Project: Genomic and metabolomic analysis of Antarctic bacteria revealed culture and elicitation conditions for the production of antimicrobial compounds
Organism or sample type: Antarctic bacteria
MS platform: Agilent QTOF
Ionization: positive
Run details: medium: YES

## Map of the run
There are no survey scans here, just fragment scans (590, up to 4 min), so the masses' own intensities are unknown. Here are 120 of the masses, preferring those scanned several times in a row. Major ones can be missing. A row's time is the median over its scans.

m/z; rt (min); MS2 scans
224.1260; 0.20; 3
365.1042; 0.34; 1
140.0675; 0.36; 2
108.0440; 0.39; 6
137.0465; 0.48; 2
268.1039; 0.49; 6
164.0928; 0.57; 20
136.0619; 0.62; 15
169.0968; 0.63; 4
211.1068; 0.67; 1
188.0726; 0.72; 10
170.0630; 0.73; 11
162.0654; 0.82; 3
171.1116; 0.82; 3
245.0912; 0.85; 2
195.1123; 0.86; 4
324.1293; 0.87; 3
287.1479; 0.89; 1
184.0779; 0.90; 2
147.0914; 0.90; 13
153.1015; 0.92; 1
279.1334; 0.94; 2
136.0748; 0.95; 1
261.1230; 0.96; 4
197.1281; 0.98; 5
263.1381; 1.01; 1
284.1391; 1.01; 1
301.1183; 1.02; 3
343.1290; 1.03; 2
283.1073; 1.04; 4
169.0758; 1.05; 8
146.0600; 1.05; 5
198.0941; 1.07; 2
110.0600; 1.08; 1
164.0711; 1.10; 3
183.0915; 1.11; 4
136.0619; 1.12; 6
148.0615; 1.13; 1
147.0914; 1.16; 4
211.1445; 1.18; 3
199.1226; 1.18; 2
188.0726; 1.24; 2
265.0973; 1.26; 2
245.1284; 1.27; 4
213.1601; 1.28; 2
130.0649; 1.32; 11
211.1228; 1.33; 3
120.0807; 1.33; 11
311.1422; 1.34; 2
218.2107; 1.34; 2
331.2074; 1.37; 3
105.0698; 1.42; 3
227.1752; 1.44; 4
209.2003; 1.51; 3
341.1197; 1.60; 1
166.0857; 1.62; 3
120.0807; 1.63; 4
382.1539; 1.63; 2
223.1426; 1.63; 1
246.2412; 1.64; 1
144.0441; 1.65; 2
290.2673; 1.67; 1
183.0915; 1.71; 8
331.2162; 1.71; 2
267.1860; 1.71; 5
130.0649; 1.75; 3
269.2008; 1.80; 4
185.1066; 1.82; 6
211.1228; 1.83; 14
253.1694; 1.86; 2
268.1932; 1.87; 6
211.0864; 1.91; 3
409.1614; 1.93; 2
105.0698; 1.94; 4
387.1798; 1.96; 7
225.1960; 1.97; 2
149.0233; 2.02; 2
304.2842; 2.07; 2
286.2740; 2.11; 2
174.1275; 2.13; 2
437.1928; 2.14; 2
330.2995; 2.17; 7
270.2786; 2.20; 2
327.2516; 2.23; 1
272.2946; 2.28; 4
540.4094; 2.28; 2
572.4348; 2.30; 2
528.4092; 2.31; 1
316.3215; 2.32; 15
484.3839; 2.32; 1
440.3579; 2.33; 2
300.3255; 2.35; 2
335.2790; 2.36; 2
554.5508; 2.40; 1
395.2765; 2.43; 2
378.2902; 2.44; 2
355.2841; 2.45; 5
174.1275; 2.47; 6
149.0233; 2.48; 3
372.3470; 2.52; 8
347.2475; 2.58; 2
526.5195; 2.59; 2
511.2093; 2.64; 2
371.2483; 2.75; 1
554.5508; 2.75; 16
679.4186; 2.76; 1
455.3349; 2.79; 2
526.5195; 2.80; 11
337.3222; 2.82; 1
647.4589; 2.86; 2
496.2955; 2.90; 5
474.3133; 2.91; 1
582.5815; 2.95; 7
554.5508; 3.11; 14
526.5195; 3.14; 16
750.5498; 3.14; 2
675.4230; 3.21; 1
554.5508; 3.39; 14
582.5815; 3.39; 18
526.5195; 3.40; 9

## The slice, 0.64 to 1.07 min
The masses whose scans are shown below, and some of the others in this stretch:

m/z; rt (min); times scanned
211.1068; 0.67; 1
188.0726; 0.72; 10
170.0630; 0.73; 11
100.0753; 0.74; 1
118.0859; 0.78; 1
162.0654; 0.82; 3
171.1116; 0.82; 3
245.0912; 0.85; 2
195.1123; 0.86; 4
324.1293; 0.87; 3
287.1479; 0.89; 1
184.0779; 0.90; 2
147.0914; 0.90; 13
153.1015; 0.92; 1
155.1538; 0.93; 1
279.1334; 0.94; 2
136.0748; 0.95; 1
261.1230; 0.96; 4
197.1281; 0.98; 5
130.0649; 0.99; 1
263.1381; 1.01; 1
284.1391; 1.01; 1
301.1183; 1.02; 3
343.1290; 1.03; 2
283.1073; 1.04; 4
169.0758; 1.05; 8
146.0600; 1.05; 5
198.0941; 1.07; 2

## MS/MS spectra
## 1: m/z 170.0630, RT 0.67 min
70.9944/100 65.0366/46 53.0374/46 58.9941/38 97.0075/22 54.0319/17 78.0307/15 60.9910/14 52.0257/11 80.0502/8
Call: Composition C8H12NOS+; not identified further.
Peak formulas, by exact mass: m/z 80.0502 C5H6N+; m/z 70.9944 C3H3S+; m/z 58.9941 C2H3S+; m/z 53.0374 C4H5+

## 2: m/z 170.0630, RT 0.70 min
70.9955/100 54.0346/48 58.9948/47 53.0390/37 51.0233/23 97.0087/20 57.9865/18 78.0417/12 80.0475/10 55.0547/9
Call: Likely formula C8H11NOS ([M+H]+, ion C8H12NOS+).
Peak formulas, by exact mass: m/z 97.0087 C5H5S+; m/z 70.9955 C3H3S+; m/z 58.9948 C2H3S+; m/z 55.0547 C4H7+; m/z 54.0346 C3H4N+; m/z 53.0390 C4H5+; m/z 51.0233 C4H3+

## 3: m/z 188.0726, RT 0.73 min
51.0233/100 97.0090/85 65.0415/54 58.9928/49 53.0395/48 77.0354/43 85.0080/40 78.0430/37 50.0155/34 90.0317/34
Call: Best ion formula, uncertain: C8H14NO2S+. This ion alone may not settle the call.
Peak formulas, by exact mass: m/z 97.0090 C5H5S+; m/z 53.0395 C4H5+; m/z 51.0233 C4H3+

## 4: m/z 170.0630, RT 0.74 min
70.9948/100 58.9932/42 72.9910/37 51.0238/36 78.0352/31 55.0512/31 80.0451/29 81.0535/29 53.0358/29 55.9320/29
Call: Best ion formula, uncertain: C8H12NOS+. Some main peaks are unassigned, so the spectrum may be mixed.

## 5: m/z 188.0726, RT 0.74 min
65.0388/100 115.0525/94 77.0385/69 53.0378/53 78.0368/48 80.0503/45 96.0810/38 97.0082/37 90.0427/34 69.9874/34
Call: Best ion formula, uncertain: C8H14NO2S+. This ion alone may not settle the call.
Peak formulas, by exact mass: m/z 96.0810 C6H10N+; m/z 80.0503 C5H6N+; m/z 78.0368 C2H8NS+; m/z 77.0385 C6H5+; m/z 65.0388 C5H5+; m/z 53.0378 C4H5+

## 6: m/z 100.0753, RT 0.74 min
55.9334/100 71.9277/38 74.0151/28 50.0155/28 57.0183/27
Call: Best ion formula, uncertain: C5H10NO+. Some main peaks are unassigned, so the spectrum may be mixed.

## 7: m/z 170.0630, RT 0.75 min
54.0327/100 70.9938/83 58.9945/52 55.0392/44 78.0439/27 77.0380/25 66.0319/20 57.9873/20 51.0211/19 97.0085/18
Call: Likely formula C8H11NOS ([M+H]+, ion C8H12NOS+).
Peak formulas, by exact mass: m/z 77.0380 C6H5+; m/z 70.9938 C3H3S+; m/z 58.9945 C2H3S+; m/z 54.0327 C3H4N+; m/z 51.0211 C4H3+

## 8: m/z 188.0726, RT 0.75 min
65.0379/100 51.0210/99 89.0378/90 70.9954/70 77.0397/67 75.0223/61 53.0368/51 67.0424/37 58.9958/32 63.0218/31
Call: Best ion formula, uncertain: C8H14NO2S+. This ion alone may not settle the call.
Peak formulas, by exact mass: m/z 89.0378 C7H5+; m/z 77.0397 C6H5+; m/z 70.9954 C3H3S+; m/z 65.0379 C5H5+; m/z 63.0218 C5H3+; m/z 58.9958 C2H3S+; m/z 53.0368 C4H5+

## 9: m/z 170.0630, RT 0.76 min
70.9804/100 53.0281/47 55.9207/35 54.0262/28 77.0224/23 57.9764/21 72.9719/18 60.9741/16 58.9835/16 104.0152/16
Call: Composition C8H12NOS+; not identified further. A better scan would help confirm this. Some main peaks are unassigned, so the spectrum may be mixed.

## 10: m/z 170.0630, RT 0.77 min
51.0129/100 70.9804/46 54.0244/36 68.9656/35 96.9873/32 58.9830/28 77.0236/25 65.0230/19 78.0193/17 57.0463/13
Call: Composition C8H12NOS+; not identified further. A better scan would help confirm this. Some main peaks are unassigned, so the spectrum may be mixed.

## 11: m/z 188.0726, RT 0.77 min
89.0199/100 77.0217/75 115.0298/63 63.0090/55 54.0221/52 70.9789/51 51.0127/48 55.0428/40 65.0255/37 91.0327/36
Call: Best ion formula, uncertain: C8H14NO2S+. This ion alone may not settle the call. Some main peaks are unassigned, so the spectrum may be mixed.

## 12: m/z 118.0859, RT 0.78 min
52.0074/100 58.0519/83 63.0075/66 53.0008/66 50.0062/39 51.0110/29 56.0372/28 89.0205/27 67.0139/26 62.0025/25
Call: Best ion formula, uncertain: C5H12NO2+. A better scan would help confirm this. Some main peaks are unassigned, so the spectrum may be mixed.

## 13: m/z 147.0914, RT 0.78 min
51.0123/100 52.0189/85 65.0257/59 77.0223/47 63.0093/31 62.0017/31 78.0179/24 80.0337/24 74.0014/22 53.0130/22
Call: Composition C9H11N2+; not identified further. This ion alone may not settle the call.
Peak formulas, by exact mass: m/z 62.0017 C4N+; m/z 53.0130 C2HN2+; m/z 52.0189 C3H2N+

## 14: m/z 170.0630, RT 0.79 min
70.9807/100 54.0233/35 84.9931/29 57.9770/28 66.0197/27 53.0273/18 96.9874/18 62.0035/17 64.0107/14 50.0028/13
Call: Composition C8H12NOS+; not identified further. A better scan would help confirm this. Some main peaks are unassigned, so the spectrum may be mixed.

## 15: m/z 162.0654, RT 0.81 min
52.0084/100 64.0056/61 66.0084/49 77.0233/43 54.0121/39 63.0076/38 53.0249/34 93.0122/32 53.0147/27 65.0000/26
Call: Best ion formula, uncertain: C8H8N3O+. A better scan would help confirm this. Some main peaks are unassigned, so the spectrum may be mixed.

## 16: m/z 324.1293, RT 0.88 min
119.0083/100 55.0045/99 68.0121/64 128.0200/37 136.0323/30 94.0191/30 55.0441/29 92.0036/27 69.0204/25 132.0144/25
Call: Likely formula C13H17N5O5 ([M+H]+, ion C13H18N5O5+). Likely class: Purine nucleosides. A better scan would help confirm this.
Peak formulas, by exact mass: m/z 119.0083 C2H3N2O4+; m/z 68.0121 C3H2NO+

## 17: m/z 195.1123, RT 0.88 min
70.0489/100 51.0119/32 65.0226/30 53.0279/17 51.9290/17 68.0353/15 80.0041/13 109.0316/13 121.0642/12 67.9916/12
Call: Best ion formula, uncertain: C10H15N2O2+. A better scan would help confirm this. Some main peaks are unassigned, so the spectrum may be mixed.

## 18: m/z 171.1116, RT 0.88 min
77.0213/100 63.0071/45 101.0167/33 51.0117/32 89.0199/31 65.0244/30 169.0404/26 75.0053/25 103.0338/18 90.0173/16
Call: Best ion formula, uncertain: C8H15N2O2+. A better scan would help confirm this. Some main peaks are unassigned, so the spectrum may be mixed.

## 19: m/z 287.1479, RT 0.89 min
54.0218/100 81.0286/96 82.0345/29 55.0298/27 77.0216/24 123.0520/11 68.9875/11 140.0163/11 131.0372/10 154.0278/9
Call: Fragments with one fitting formula: 77.0216 C2H5O3+, 55.0298 C2H3N2+. No confident formula. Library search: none.

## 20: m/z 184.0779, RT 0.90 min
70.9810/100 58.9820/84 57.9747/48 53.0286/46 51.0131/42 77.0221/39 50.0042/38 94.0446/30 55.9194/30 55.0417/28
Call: Ranked ion formulas (unconfirmed): C9H14NOS+, score 0.11. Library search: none.

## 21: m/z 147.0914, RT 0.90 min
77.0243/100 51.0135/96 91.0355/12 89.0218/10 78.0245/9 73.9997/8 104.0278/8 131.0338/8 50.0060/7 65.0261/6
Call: Composition C9H11N2+; not identified further. This ion alone may not settle the call. Some main peaks are unassigned, so the spectrum may be mixed.

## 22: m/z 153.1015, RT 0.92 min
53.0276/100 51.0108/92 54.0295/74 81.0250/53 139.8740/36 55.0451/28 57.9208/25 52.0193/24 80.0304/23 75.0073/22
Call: Best ion formula, uncertain: C8H13N2O+. A better scan would help confirm this. Some main peaks are unassigned, so the spectrum may be mixed.

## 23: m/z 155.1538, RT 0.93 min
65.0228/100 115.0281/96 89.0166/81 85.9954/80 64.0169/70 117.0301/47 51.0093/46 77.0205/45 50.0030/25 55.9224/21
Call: Best ion formula, uncertain: C9H19N2+. A better scan would help confirm this. Some main peaks are unassigned, so the spectrum may be mixed.

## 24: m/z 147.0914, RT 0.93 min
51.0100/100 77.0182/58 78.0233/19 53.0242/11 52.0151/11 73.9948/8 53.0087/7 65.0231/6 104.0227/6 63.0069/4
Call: Composition C9H11N2+; not identified further. This ion alone may not settle the call.

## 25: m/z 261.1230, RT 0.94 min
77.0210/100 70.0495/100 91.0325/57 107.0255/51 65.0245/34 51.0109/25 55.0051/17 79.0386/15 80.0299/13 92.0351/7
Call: Composition C14H17N2O3+; not identified further. A better scan would help confirm this. Some main peaks are unassigned, so the spectrum may be mixed.

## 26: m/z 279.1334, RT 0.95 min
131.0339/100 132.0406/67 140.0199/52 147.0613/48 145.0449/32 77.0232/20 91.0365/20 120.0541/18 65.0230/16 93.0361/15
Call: Likely alpha-ribazole, Cc1cc2ncn(C3OC(CO)C(O)C3O)c2cc1C (C14H18N2O4, [M+H]+). Likely class: Nucleoside and nucleotide analogues. A better scan would help confirm this.
Peak formulas, by exact mass: m/z 131.0339 C5H7O4+; m/z 77.0232 C2H5O3+; m/z 65.0230 CH5O3+
Candidates for C14H18N2O4 [M+H]+, with the chance of each: alpha-ribazole, Cc1cc2ncn(C3OC(CO)C(O)C3O)c2cc1C 0.72; 2-(5,6-dimethylbenzimidazol-1-yl)oxane-3,4,5-triol, Cc1cc2ncn(C3OCC(O)C(O)C3O)c2cc1C 0.04; something else 0.24

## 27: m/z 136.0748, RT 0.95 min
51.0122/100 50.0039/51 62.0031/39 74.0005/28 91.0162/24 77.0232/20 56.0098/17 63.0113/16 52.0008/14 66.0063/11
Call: Best ion formula, uncertain: C8H10NO+. A better scan would help confirm this. Some main peaks are unassigned, so the spectrum may be mixed.

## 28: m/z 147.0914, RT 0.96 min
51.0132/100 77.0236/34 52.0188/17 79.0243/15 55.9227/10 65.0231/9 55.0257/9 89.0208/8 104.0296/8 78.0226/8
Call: Best ion formula, uncertain: C9H11N2+. This ion alone may not settle the call. Some main peaks are unassigned, so the spectrum may be mixed.

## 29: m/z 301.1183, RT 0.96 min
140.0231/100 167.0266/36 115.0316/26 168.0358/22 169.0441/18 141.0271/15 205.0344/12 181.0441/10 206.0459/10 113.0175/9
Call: Composition C16H17N2O4+; not identified further. A better scan would help confirm this. Some main peaks are unassigned, so the spectrum may be mixed.

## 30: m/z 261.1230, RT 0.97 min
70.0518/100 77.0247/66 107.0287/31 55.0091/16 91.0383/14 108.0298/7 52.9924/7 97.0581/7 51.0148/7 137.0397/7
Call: [M+H]+ of C14H16N2O3; a weak lead is cyclo(tyrosyl-prolyl), O=C1NC(Cc2ccc(O)cc2)C(=O)N2CCCC12 or something close to it. Likely class: Carboxylic acids and derivatives. A better scan would help confirm this.
Peak formulas, by exact mass: m/z 91.0383 C3H7O3+; m/z 77.0247 C2H5O3+

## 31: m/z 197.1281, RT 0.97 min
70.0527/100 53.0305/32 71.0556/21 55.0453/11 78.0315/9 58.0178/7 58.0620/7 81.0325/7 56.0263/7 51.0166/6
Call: Best ion formula, uncertain: C10H17N2O2+. Likely class: Carboxylic acids and derivatives. A better scan would help confirm this.
Peak formulas, by exact mass: m/z 81.0325 C5H5O+
Candidates for C10H16N2O2 [M+H]+, with the chance of each: 2-(pyrrolidine-1-carbonyl)pyrrolidine-1-carbaldehyde, O=CN1CCCC1C(=O)N1CCCC1 0.13; something else 0.87

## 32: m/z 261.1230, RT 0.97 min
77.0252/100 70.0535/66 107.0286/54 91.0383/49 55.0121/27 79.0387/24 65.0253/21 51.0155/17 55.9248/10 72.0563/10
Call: Likely formula C14H16N2O3 ([M+H]+, ion C14H17N2O3+). A better scan would help confirm this.
Peak formulas, by exact mass: m/z 91.0383 C3H7O3+; m/z 79.0387 C2H7O3+

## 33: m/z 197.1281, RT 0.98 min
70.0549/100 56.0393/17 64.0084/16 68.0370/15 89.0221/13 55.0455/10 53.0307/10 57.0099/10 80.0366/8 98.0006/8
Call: Best ion formula, uncertain: C10H17N2O2+. A better scan would help confirm this. Some main peaks are unassigned, so the spectrum may be mixed.

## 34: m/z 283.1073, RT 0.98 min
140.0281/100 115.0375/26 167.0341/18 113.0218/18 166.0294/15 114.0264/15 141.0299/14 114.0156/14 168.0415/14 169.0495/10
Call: Composition C16H15N2O3+; not identified further. A better scan would help confirm this. Some main peaks are unassigned, so the spectrum may be mixed.

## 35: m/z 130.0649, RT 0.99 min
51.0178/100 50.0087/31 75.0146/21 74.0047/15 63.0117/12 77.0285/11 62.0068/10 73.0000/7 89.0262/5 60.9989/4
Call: Best ion formula, uncertain: C9H8N+. Some main peaks are unassigned, so the spectrum may be mixed.

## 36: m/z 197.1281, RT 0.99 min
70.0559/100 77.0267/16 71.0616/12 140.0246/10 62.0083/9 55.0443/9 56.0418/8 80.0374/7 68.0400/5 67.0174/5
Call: Best ion formula, uncertain: C10H17N2O2+. A better scan would help confirm this. Some main peaks are unassigned, so the spectrum may be mixed.

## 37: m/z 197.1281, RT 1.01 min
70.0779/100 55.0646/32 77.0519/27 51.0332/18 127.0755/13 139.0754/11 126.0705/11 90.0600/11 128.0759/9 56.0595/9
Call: Likely formula C10H16N2O2 ([M+H]+, ion C10H17N2O2+). A better scan would help confirm this.
Peak formulas, by exact mass: m/z 139.0754 C8H11O2+; m/z 127.0755 C7H11O2+

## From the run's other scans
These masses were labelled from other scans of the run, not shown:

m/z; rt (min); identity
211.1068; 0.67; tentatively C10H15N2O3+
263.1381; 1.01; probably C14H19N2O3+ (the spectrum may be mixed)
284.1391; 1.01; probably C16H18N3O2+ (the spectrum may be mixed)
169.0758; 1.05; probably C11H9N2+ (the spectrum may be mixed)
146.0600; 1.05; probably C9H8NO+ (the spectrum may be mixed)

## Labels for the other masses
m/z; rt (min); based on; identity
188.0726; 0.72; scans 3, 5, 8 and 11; tentatively C8H14NO2S+
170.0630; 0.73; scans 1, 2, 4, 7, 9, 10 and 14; probably C8H11NOS [M+H]+
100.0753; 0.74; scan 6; tentatively C5H10NO+ (the spectrum may be mixed)
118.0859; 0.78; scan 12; tentatively C5H12NO2+ (the spectrum may be mixed)
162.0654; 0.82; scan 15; tentatively C8H8N3O+ (the spectrum may be mixed)
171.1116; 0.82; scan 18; tentatively C8H15N2O2+ (the spectrum may be mixed)
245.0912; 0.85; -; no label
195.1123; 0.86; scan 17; tentatively C10H15N2O2+ (the spectrum may be mixed)
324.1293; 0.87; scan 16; probably C13H17N5O5 [M+H]+
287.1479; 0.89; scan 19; no label
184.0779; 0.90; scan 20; no label
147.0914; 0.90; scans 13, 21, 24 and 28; probably C9H11N2+
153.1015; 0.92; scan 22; tentatively C8H13N2O+ (the spectrum may be mixed)
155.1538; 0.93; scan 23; tentatively C9H19N2+ (the spectrum may be mixed)
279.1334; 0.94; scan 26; likely alpha-ribazole, C14H18N2O4 [M+H]+
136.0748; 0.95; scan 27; tentatively C8H10NO+ (the spectrum may be mixed)
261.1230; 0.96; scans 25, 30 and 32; tentatively cyclo(tyrosyl-prolyl) or an isomer, C14H16N2O3 [M+H]+
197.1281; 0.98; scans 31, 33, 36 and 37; probably C10H16N2O2 [M+H]+
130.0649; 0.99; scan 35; tentatively C9H8N+ (the spectrum may be mixed)
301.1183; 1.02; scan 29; probably C16H17N2O4+ (the spectrum may be mixed)
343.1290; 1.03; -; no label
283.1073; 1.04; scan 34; probably C16H15N2O3+ (the spectrum may be mixed)
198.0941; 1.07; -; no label